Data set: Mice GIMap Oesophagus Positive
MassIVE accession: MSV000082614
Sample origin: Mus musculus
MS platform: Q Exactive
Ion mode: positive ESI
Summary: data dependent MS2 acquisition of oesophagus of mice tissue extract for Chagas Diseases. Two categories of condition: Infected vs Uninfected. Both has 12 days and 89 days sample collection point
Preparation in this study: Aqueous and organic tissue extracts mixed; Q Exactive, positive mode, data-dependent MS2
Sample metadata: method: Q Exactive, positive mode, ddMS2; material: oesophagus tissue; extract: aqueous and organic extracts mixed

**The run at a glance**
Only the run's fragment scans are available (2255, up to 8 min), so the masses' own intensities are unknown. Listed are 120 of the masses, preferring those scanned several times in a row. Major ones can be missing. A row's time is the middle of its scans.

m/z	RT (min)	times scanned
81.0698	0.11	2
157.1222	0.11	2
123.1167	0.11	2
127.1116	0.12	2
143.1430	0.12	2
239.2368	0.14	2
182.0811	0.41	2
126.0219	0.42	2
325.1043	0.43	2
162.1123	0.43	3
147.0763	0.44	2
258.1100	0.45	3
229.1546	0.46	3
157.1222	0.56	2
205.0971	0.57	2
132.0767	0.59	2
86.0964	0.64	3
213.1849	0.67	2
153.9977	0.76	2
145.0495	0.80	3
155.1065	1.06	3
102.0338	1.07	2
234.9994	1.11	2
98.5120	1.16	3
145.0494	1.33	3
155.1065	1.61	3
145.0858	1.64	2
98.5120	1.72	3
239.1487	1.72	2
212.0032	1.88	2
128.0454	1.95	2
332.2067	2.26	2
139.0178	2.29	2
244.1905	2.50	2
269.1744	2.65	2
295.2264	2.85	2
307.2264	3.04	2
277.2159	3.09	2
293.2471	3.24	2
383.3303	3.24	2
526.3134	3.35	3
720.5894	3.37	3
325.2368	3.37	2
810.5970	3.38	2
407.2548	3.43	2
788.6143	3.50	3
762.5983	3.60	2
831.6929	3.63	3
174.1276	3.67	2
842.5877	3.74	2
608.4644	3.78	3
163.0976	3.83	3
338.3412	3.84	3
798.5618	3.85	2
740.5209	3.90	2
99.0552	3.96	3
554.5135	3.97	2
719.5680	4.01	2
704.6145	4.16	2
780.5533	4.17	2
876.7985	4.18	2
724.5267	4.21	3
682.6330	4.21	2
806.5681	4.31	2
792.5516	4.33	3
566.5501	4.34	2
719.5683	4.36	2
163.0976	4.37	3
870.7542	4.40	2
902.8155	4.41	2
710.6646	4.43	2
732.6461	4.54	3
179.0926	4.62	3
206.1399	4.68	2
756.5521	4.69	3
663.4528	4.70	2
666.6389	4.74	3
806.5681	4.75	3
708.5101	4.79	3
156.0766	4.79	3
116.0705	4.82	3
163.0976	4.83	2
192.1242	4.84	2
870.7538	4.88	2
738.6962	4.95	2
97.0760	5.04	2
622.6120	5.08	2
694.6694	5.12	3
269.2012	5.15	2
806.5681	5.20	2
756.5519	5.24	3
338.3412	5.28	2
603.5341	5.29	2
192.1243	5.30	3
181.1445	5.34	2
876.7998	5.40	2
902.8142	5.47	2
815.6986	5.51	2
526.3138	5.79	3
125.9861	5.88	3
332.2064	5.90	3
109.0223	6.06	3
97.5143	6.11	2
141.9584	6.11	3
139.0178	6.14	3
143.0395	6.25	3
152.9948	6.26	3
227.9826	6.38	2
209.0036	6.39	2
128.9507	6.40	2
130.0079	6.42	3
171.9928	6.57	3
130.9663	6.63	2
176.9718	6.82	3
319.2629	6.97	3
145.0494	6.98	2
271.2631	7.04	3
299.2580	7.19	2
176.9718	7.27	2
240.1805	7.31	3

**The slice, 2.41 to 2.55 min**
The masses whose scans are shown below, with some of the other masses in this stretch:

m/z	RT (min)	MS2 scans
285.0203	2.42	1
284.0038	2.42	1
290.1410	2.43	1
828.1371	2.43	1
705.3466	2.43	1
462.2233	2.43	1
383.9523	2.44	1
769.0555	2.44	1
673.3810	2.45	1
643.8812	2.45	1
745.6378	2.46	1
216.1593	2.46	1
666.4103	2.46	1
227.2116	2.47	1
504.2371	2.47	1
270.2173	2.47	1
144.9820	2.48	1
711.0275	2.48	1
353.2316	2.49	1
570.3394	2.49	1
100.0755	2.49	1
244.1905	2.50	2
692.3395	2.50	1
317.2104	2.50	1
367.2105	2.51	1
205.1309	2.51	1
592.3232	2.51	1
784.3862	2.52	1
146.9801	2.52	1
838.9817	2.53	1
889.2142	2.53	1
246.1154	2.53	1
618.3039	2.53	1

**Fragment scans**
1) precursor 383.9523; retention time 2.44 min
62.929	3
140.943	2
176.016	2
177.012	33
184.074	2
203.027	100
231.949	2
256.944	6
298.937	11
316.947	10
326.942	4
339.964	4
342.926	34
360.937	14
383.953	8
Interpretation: Likely inorganic or metal-containing ion. Confidence 0.80.

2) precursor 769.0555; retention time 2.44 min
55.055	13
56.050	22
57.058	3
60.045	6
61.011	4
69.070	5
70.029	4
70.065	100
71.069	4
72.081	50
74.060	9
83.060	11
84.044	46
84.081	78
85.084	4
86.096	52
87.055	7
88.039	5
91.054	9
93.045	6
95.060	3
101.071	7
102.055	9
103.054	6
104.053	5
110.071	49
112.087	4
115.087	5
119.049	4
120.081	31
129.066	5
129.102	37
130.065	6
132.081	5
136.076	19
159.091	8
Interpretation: Low-mass fragments fit 159.091 C10H11N2+, 136.076 C8H10NO+, 130.065 C9H8N+, 129.102 C6H13N2O+, 129.066 C5H9N2O2+, 120.081 C8H10N+, 110.071 C5H8N3+, 103.054 C8H7+, 102.055 C4H8NO2+, 101.071 C4H9N2O+, 93.045 C5H5N2+, 91.054 C7H7+, 88.039 C3H6NO2+, 87.055 C3H7N2O+, 86.096 C5H12N+, 84.081 C5H10N+, 84.044 C4H6NO+, 83.060 C4H7N2+, 74.060 C3H8NO+, 72.081 C4H10N+, 70.065 C4H8N+, 60.045 C2H6NO+, 56.050 C3H6N+, 55.055 C4H7+.

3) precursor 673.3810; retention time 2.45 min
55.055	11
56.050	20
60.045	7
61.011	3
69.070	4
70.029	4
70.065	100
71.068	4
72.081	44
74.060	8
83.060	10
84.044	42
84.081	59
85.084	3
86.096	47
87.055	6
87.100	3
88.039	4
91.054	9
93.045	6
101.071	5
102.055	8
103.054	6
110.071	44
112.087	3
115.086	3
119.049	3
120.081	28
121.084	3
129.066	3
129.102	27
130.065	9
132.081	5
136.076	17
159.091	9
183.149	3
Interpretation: Low-mass fragments fit 159.091 C10H11N2+, 136.076 C8H10NO+, 130.065 C9H8N+, 129.102 C6H13N2O+, 120.081 C8H10N+, 110.071 C5H8N3+, 103.054 C8H7+, 102.055 C4H8NO2+, 101.071 C4H9N2O+, 93.045 C5H5N2+, 91.054 C7H7+, 87.055 C3H7N2O+, 86.096 C5H12N+, 84.081 C5H10N+, 84.044 C4H6NO+, 83.060 C4H7N2+, 74.060 C3H8NO+, 72.081 C4H10N+, 70.065 C4H8N+, 60.045 C2H6NO+, 56.050 C3H6N+, 55.055 C4H7+.

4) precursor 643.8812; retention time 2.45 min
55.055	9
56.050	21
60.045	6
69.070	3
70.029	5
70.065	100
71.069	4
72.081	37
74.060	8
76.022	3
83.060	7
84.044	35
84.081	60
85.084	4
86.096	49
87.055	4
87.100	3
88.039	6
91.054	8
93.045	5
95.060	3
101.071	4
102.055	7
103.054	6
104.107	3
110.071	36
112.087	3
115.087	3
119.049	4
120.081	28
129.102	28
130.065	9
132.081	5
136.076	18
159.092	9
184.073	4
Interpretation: Low-mass fragments fit 159.092 C10H11N2+, 136.076 C8H10NO+, 130.065 C9H8N+, 129.102 C6H13N2O+, 120.081 C8H10N+, 110.071 C5H8N3+, 103.054 C8H7+, 102.055 C4H8NO2+, 93.045 C5H5N2+, 91.054 C7H7+, 88.039 C3H6NO2+, 86.096 C5H12N+, 84.081 C5H10N+, 84.044 C4H6NO+, 83.060 C4H7N2+, 74.060 C3H8NO+, 72.081 C4H10N+, 70.065 C4H8N+, 60.045 C2H6NO+, 56.050 C3H6N+, 55.055 C4H7+.

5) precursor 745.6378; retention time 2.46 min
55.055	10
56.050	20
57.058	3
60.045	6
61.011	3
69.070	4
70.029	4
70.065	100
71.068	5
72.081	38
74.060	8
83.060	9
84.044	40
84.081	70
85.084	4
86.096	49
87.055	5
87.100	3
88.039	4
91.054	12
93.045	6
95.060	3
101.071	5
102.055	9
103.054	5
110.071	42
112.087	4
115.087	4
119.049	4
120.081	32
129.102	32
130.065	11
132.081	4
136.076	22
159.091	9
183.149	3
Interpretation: Low-mass fragments fit 159.091 C10H11N2+, 136.076 C8H10NO+, 130.065 C9H8N+, 129.102 C6H13N2O+, 120.081 C8H10N+, 110.071 C5H8N3+, 103.054 C8H7+, 102.055 C4H8NO2+, 101.071 C4H9N2O+, 93.045 C5H5N2+, 91.054 C7H7+, 87.055 C3H7N2O+, 86.096 C5H12N+, 84.081 C5H10N+, 84.044 C4H6NO+, 83.060 C4H7N2+, 74.060 C3H8NO+, 72.081 C4H10N+, 70.065 C4H8N+, 60.045 C2H6NO+, 56.050 C3H6N+, 55.055 C4H7+.

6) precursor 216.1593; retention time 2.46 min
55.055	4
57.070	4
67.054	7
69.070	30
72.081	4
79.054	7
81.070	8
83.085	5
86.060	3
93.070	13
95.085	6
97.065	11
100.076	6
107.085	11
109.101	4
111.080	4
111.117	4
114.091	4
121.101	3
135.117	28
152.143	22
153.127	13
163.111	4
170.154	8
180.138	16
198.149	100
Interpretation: C11H22NO3+; most likely C11H21NO3 as [M+H]+. No structure assigned. Confidence 0.98.
Peak assignments:
m/z 198.149 C11H20NO2+ (loss of H2O)
m/z 180.138 C11H18NO+ (loss of 2 H2O)
m/z 170.154 C10H20NO+ (loss of CH2O2)
m/z 163.111 C11H15O+ (loss of 2 H2O + NH3)
m/z 153.127 C10H17O+ (loss of CH5NO2)
m/z 152.143 C10H18N+ (loss of CH2O2 + H2O)
m/z 135.117 C10H15+
m/z 111.117 C8H15+
m/z 111.080 C7H11O+
m/z 107.085 C8H11+
m/z 100.076 C5H10NO+
m/z 97.065 C6H9O+
m/z 95.085 C7H11+
m/z 93.070 C7H9+
m/z 83.085 C6H11+
m/z 81.070 C6H9+
m/z 79.054 C6H7+
m/z 69.070 C5H9+
m/z 67.054 C5H7+
m/z 57.070 C4H9+
m/z 55.055 C4H7+
Ranked candidates for C11H21NO3 [M+H]+:
11-amino-11-oxoundecanoic acid, NC(=O)CCCCCCCCCC(=O)O (in silico) (0.19)
11-amino-2-oxoundecanoic acid, NCCCCCCCCCC(=O)C(=O)O (0.03)
other (0.78)

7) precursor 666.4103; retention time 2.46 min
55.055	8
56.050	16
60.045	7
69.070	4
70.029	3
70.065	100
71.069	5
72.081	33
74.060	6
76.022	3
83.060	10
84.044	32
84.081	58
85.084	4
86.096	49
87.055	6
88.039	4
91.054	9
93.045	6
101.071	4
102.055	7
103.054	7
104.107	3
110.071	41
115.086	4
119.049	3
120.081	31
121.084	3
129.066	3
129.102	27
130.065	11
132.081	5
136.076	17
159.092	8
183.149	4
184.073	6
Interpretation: Formula candidates: C38H56N3O7+, score 0.22. Low-mass fragments fit 159.092 C10H11N2+, 136.076 C8H10NO+, 130.065 C9H8N+, 129.102 C6H13N2O+, 120.081 C8H10N+, 110.071 C5H8N3+, 103.054 C8H7+, 102.055 C4H8NO2+, 93.045 C5H5N2+, 91.054 C7H7+, 87.055 C3H7N2O+, 86.096 C5H12N+, 84.081 C5H10N+, 84.044 C4H6NO+, 83.060 C4H7N2+, 74.060 C3H8NO+, 72.081 C4H10N+, 70.065 C4H8N+, 60.045 C2H6NO+, 56.050 C3H6N+, 55.055 C4H7+.

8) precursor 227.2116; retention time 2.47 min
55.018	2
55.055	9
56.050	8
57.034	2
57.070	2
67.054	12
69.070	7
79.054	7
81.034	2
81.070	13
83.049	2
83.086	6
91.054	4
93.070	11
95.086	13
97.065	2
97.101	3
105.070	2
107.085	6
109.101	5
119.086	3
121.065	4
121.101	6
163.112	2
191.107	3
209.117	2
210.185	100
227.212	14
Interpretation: The ion is C13H27N2O+. Confidence 0.95.
Peak assignments:
m/z 227.212 precursor
m/z 210.185 C13H24NO+ (loss of NH3)
m/z 121.101 C9H13+
m/z 109.101 C8H13+
m/z 107.085 C8H11+
m/z 95.086 C7H11+
m/z 93.070 C7H9+
m/z 83.086 C6H11+
m/z 81.070 C6H9+
m/z 79.054 C6H7+
m/z 69.070 C5H9+
m/z 67.054 C5H7+
m/z 56.050 C3H6N+
m/z 55.055 C4H7+

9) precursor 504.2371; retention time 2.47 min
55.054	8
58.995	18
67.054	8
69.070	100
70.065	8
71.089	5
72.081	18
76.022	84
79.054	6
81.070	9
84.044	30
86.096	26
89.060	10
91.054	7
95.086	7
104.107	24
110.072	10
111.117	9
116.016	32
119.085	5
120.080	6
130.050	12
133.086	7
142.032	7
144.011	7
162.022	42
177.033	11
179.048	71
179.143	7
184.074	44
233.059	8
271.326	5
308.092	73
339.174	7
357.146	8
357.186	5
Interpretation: Formula candidates: C22H38N3O8S+, score 0.23. Low-mass fragments fit 133.086 C6H13O3+, 130.050 C5H8NO3+, 120.080 C8H10N+, 111.117 C8H15+, 110.072 C5H8N3+, 104.107 C5H14NO+, 95.086 C7H11+, 91.054 C7H7+, 89.060 C4H9O2+, 86.096 C5H12N+, 84.044 C4H6NO+, 81.070 C6H9+, 79.054 C6H7+, 72.081 C4H10N+, 70.065 C4H8N+, 69.070 C5H9+, 67.054 C5H7+, 55.054 C4H7+.

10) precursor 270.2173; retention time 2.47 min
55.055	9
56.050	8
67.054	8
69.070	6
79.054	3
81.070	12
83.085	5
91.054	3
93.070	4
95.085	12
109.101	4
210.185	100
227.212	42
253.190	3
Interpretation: C14H28N3O2+; most likely C14H27N3O2 as [M+H]+. No structure assigned. Confidence 0.87.
Peak assignments:
m/z 227.212 C13H27N2O+ (loss of HNCO)
m/z 210.185 C13H24NO+ (loss of CH4N2O)
m/z 95.085 C7H11+
m/z 93.070 C7H9+
m/z 83.085 C6H11+
m/z 81.070 C6H9+
m/z 69.070 C5H9+
m/z 67.054 C5H7+
m/z 56.050 C3H6N+
m/z 55.055 C4H7+

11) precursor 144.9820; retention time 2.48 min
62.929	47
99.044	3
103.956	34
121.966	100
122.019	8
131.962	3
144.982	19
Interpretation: Likely inorganic or metal-containing ion. Confidence 0.80.

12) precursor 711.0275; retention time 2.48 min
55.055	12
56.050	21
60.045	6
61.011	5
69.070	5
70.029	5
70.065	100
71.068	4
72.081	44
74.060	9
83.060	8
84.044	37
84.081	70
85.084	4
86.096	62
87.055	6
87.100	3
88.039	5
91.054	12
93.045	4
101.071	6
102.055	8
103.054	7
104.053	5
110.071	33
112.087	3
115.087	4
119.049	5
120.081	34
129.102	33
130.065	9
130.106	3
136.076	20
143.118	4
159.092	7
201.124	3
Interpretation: Low-mass fragments fit 159.092 C10H11N2+, 136.076 C8H10NO+, 130.065 C9H8N+, 129.102 C6H13N2O+, 120.081 C8H10N+, 110.071 C5H8N3+, 103.054 C8H7+, 102.055 C4H8NO2+, 101.071 C4H9N2O+, 91.054 C7H7+, 88.039 C3H6NO2+, 87.055 C3H7N2O+, 86.096 C5H12N+, 84.081 C5H10N+, 84.044 C4H6NO+, 83.060 C4H7N2+, 74.060 C3H8NO+, 72.081 C4H10N+, 70.065 C4H8N+, 69.070 C5H9+, 60.045 C2H6NO+, 56.050 C3H6N+, 55.055 C4H7+.

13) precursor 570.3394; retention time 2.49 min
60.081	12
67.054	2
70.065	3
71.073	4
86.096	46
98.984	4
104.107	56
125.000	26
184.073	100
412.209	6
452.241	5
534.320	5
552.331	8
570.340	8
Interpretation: Tentatively the lipid LPC 18:1;O3 (C26H52NO10P, [M+H]+). A better scan would help confirm this. Confidence 0.88.
Peak assignments:
m/z 570.340 precursor
m/z 552.331 C26H51NO9P+ (loss of H2O)
m/z 534.320 C26H49NO8P+ (loss of 2 H2O)
m/z 452.241 C20H39NO8P+
m/z 412.209 C17H35NO8P+
m/z 184.073 C5H15NO4P+
m/z 125.000 C2H6O4P+
m/z 104.107 C5H14NO+
m/z 86.096 C5H12N+
m/z 60.081 C3H10N+

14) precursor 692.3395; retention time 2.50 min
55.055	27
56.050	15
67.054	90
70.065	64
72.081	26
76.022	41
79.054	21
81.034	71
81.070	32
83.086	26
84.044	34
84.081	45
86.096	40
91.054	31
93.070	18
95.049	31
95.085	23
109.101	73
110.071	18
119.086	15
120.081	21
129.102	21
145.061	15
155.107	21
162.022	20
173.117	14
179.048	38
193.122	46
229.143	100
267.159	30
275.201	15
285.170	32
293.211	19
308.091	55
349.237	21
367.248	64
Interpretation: Low-mass fragments fit 173.117 C9H17O3+, 155.107 C9H15O2+, 145.061 C5H9N2O3+, 129.102 C6H13N2O+, 120.081 C8H10N+, 119.086 C9H11+, 110.071 C5H8N3+, 109.101 C8H13+, 95.085 C7H11+, 95.049 C6H7O+, 93.070 C7H9+, 91.054 C7H7+, 86.096 C5H12N+, 84.081 C5H10N+, 84.044 C4H6NO+, 83.086 C6H11+, 81.070 C6H9+, 81.034 C5H5O+, 79.054 C6H7+, 72.081 C4H10N+, 70.065 C4H8N+, 67.054 C5H7+, 56.050 C3H6N+, 55.055 C4H7+.

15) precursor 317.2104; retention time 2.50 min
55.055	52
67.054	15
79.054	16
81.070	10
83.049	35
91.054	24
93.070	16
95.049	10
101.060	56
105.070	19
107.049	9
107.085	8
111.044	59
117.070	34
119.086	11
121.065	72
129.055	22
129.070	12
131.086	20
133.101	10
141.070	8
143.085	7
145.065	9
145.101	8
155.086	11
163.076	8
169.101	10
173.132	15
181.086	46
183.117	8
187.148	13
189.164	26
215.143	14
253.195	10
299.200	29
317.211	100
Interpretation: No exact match. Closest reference: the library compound, CCC=CCC(O)C=CC1C(O)CC2OC(=CCCCC(=O)O)CC21 ([M+H]+ 351.2166), shifted by -34.0055 (-H2O2). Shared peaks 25, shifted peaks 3. Likely C20H28O3, observed as [M+H]+. The formula is firmer than the structure.
Peak assignments:
m/z 317.211 precursor
m/z 299.200 C20H27O2+ (loss of H2O)
m/z 187.148 C14H19+
m/z 181.086 C10H13O3+
m/z 169.101 C13H13+
m/z 163.076 C10H11O2+
m/z 145.065 C10H9O+
m/z 143.085 C11H11+
m/z 131.086 C10H11+
m/z 129.070 C10H9+
m/z 129.055 C6H9O3+
m/z 121.065 C8H9O+
m/z 119.086 C9H11+
m/z 117.070 C9H9+
m/z 111.044 C6H7O2+
m/z 107.085 C8H11+
m/z 105.070 C8H9+
m/z 101.060 C5H9O2+
m/z 95.049 C6H7O+
m/z 93.070 C7H9+
m/z 91.054 C7H7+
m/z 83.049 C5H7O+
m/z 81.070 C6H9+
m/z 79.054 C6H7+
m/z 67.054 C5H7+
m/z 55.055 C4H7+

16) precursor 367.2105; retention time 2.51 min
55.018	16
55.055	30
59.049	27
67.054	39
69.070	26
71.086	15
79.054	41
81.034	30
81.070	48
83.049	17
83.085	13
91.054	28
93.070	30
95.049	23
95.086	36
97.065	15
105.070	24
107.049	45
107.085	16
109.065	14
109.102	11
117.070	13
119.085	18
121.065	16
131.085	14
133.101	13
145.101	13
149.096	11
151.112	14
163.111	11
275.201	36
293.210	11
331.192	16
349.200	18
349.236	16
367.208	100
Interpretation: C18H32NaO6+; most likely C18H32O6 as [M+Na]+. No structure assigned. Confidence 0.86.
Peak assignments:
m/z 367.208 precursor
m/z 293.210 C18H29O3+
m/z 275.201 C18H27O2+
m/z 163.111 C11H15O+
m/z 151.112 C10H15O+
m/z 149.096 C10H13O+
m/z 145.101 C11H13+
m/z 133.101 C10H13+
m/z 131.085 C10H11+
m/z 121.065 C8H9O+
m/z 119.085 C9H11+
m/z 117.070 C9H9+
m/z 109.102 C8H13+
m/z 109.065 C7H9O+
m/z 107.085 C8H11+
m/z 107.049 C7H7O+
m/z 105.070 C8H9+
m/z 97.065 C6H9O+
m/z 95.086 C7H11+
m/z 95.049 C6H7O+
m/z 93.070 C7H9+
m/z 91.054 C7H7+
m/z 83.085 C6H11+
m/z 83.049 C5H7O+
m/z 81.070 C6H9+
m/z 81.034 C5H5O+
m/z 79.054 C6H7+
m/z 71.086 C5H11+
m/z 69.070 C5H9+
m/z 67.054 C5H7+
m/z 59.049 C3H7O+
m/z 55.055 C4H7+
m/z 55.018 C3H3O+

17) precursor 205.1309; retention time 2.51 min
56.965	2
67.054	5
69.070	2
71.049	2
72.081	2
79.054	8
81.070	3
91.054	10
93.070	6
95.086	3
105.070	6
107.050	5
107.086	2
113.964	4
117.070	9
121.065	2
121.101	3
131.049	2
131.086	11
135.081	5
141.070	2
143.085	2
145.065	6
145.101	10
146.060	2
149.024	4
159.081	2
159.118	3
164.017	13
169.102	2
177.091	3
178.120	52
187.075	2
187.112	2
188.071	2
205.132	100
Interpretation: Tentative composition C10H18N2NaO+. A better scan would help confirm this. Confidence 0.75.
Peak assignments:
m/z 205.132 precursor
m/z 178.120 C9H17NNaO+ (loss of HCN)
m/z 135.081 C9H11O+
m/z 131.086 C10H11+
m/z 121.101 C9H13+ (loss of CH5N2NaO)
m/z 117.070 C9H9+
m/z 107.086 C8H11+ (loss of C2H7N2NaO)
m/z 107.050 C7H7O+
m/z 105.070 C8H9+
m/z 95.086 C7H11+
m/z 93.070 C7H9+
m/z 91.054 C7H7+
m/z 81.070 C6H9+
m/z 79.054 C6H7+
m/z 67.054 C5H7+

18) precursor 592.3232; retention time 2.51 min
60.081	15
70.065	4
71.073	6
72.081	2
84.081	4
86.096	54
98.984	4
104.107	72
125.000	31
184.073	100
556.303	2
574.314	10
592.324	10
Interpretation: Appears at about the same time as scan 13, and together they fit one molecule, C26H52NO10P, as [M+H]+ there and [M+Na]+ here. Going by this scan only: Tentatively 2-(prostaglandin H2)-glycero-3-phosphocholine, CCCCCC(O)C=CC1C2CC(OO2)C1CC=CCCCC(=O)OC(CO)COP(=O)([O-])OCC[N+](C)(C)C or a related isomer (C28H50NO10P, [M+H]+). Confidence 0.52. Likely class: Fatty Acyls.
Peak assignments:
m/z 592.324 precursor
m/z 574.314 C28H49NO9P+ (loss of H2O)
m/z 184.073 C5H15NO4P+
m/z 125.000 C2H6O4P+
m/z 104.107 C5H14NO+
m/z 98.984 H4O4P+
m/z 86.096 C5H12N+
m/z 70.065 C4H8N+
m/z 60.081 C3H10N+
Ranked candidates for C28H50NO10P [M+H]+:
2-(prostaglandin H2)-glycero-3-phosphocholine, CCCCCC(O)C=CC1C2CC(OO2)C1CC=CCCCC(=O)OC(CO)COP(=O)([O-])OCC[N+](C)(C)C (0.17)
2-(prostaglandin E2)-glycero-3-phosphocholine, CCCCCC(O)C=CC1C(O)CC(=O)C1CC=CCCCC(=O)OC(CO)COP(=O)([O-])OCC[N+](C)(C)C (0.12)
other (0.71)

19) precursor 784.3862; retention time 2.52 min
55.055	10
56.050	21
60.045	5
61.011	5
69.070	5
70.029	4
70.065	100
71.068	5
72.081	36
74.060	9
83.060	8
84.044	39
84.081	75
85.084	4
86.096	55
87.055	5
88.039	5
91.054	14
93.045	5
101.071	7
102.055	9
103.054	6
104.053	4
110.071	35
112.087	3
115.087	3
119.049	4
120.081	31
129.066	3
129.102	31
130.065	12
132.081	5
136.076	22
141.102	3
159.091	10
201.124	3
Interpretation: Low-mass fragments fit 159.091 C10H11N2+, 136.076 C8H10NO+, 132.081 C9H10N+, 130.065 C9H8N+, 129.102 C6H13N2O+, 120.081 C8H10N+, 110.071 C5H8N3+, 103.054 C8H7+, 102.055 C4H8NO2+, 101.071 C4H9N2O+, 91.054 C7H7+, 88.039 C3H6NO2+, 87.055 C3H7N2O+, 86.096 C5H12N+, 84.081 C5H10N+, 84.044 C4H6NO+, 83.060 C4H7N2+, 74.060 C3H8NO+, 72.081 C4H10N+, 70.065 C4H8N+, 69.070 C5H9+, 60.045 C2H6NO+, 56.050 C3H6N+, 55.055 C4H7+.

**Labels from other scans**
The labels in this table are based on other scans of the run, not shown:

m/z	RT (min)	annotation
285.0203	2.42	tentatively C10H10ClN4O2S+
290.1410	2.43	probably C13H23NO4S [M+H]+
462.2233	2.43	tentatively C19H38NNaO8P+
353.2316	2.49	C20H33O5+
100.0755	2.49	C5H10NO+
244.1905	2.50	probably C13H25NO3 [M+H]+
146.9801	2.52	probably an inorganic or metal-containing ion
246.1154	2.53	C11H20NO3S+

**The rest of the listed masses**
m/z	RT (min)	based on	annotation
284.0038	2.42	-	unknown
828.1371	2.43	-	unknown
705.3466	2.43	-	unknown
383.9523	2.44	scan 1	probably an inorganic or metal-containing ion
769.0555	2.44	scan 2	unknown
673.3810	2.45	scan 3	unknown
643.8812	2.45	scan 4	unknown
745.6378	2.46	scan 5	unknown
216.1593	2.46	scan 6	probably C11H21NO3 [M+H]+
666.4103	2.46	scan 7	unknown
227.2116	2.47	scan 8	C13H27N2O+
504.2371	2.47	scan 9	unknown
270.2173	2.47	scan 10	probably C14H27N3O2 [M+H]+
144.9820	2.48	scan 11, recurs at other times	probably an inorganic or metal-containing ion (perhaps background, or a peak's tail)
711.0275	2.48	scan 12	unknown
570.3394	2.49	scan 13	tentatively LPC 18:1;O3, C26H52NO10P [M+H]+
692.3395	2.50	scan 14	unknown
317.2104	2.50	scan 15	probably C20H28O3 [M+H]+
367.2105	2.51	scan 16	probably C18H32O6 [M+Na]+
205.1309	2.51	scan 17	tentatively C10H18N2NaO+
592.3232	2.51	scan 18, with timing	tentatively 2-(prostaglandin H2)-glycero-3-phosphocholine or an isomer, C28H50NO10P [M+H]+, though it may just be [M+Na]+ of the molecule that gives 570.3394 (tentatively LPC 18:1;O3)
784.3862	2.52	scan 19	unknown
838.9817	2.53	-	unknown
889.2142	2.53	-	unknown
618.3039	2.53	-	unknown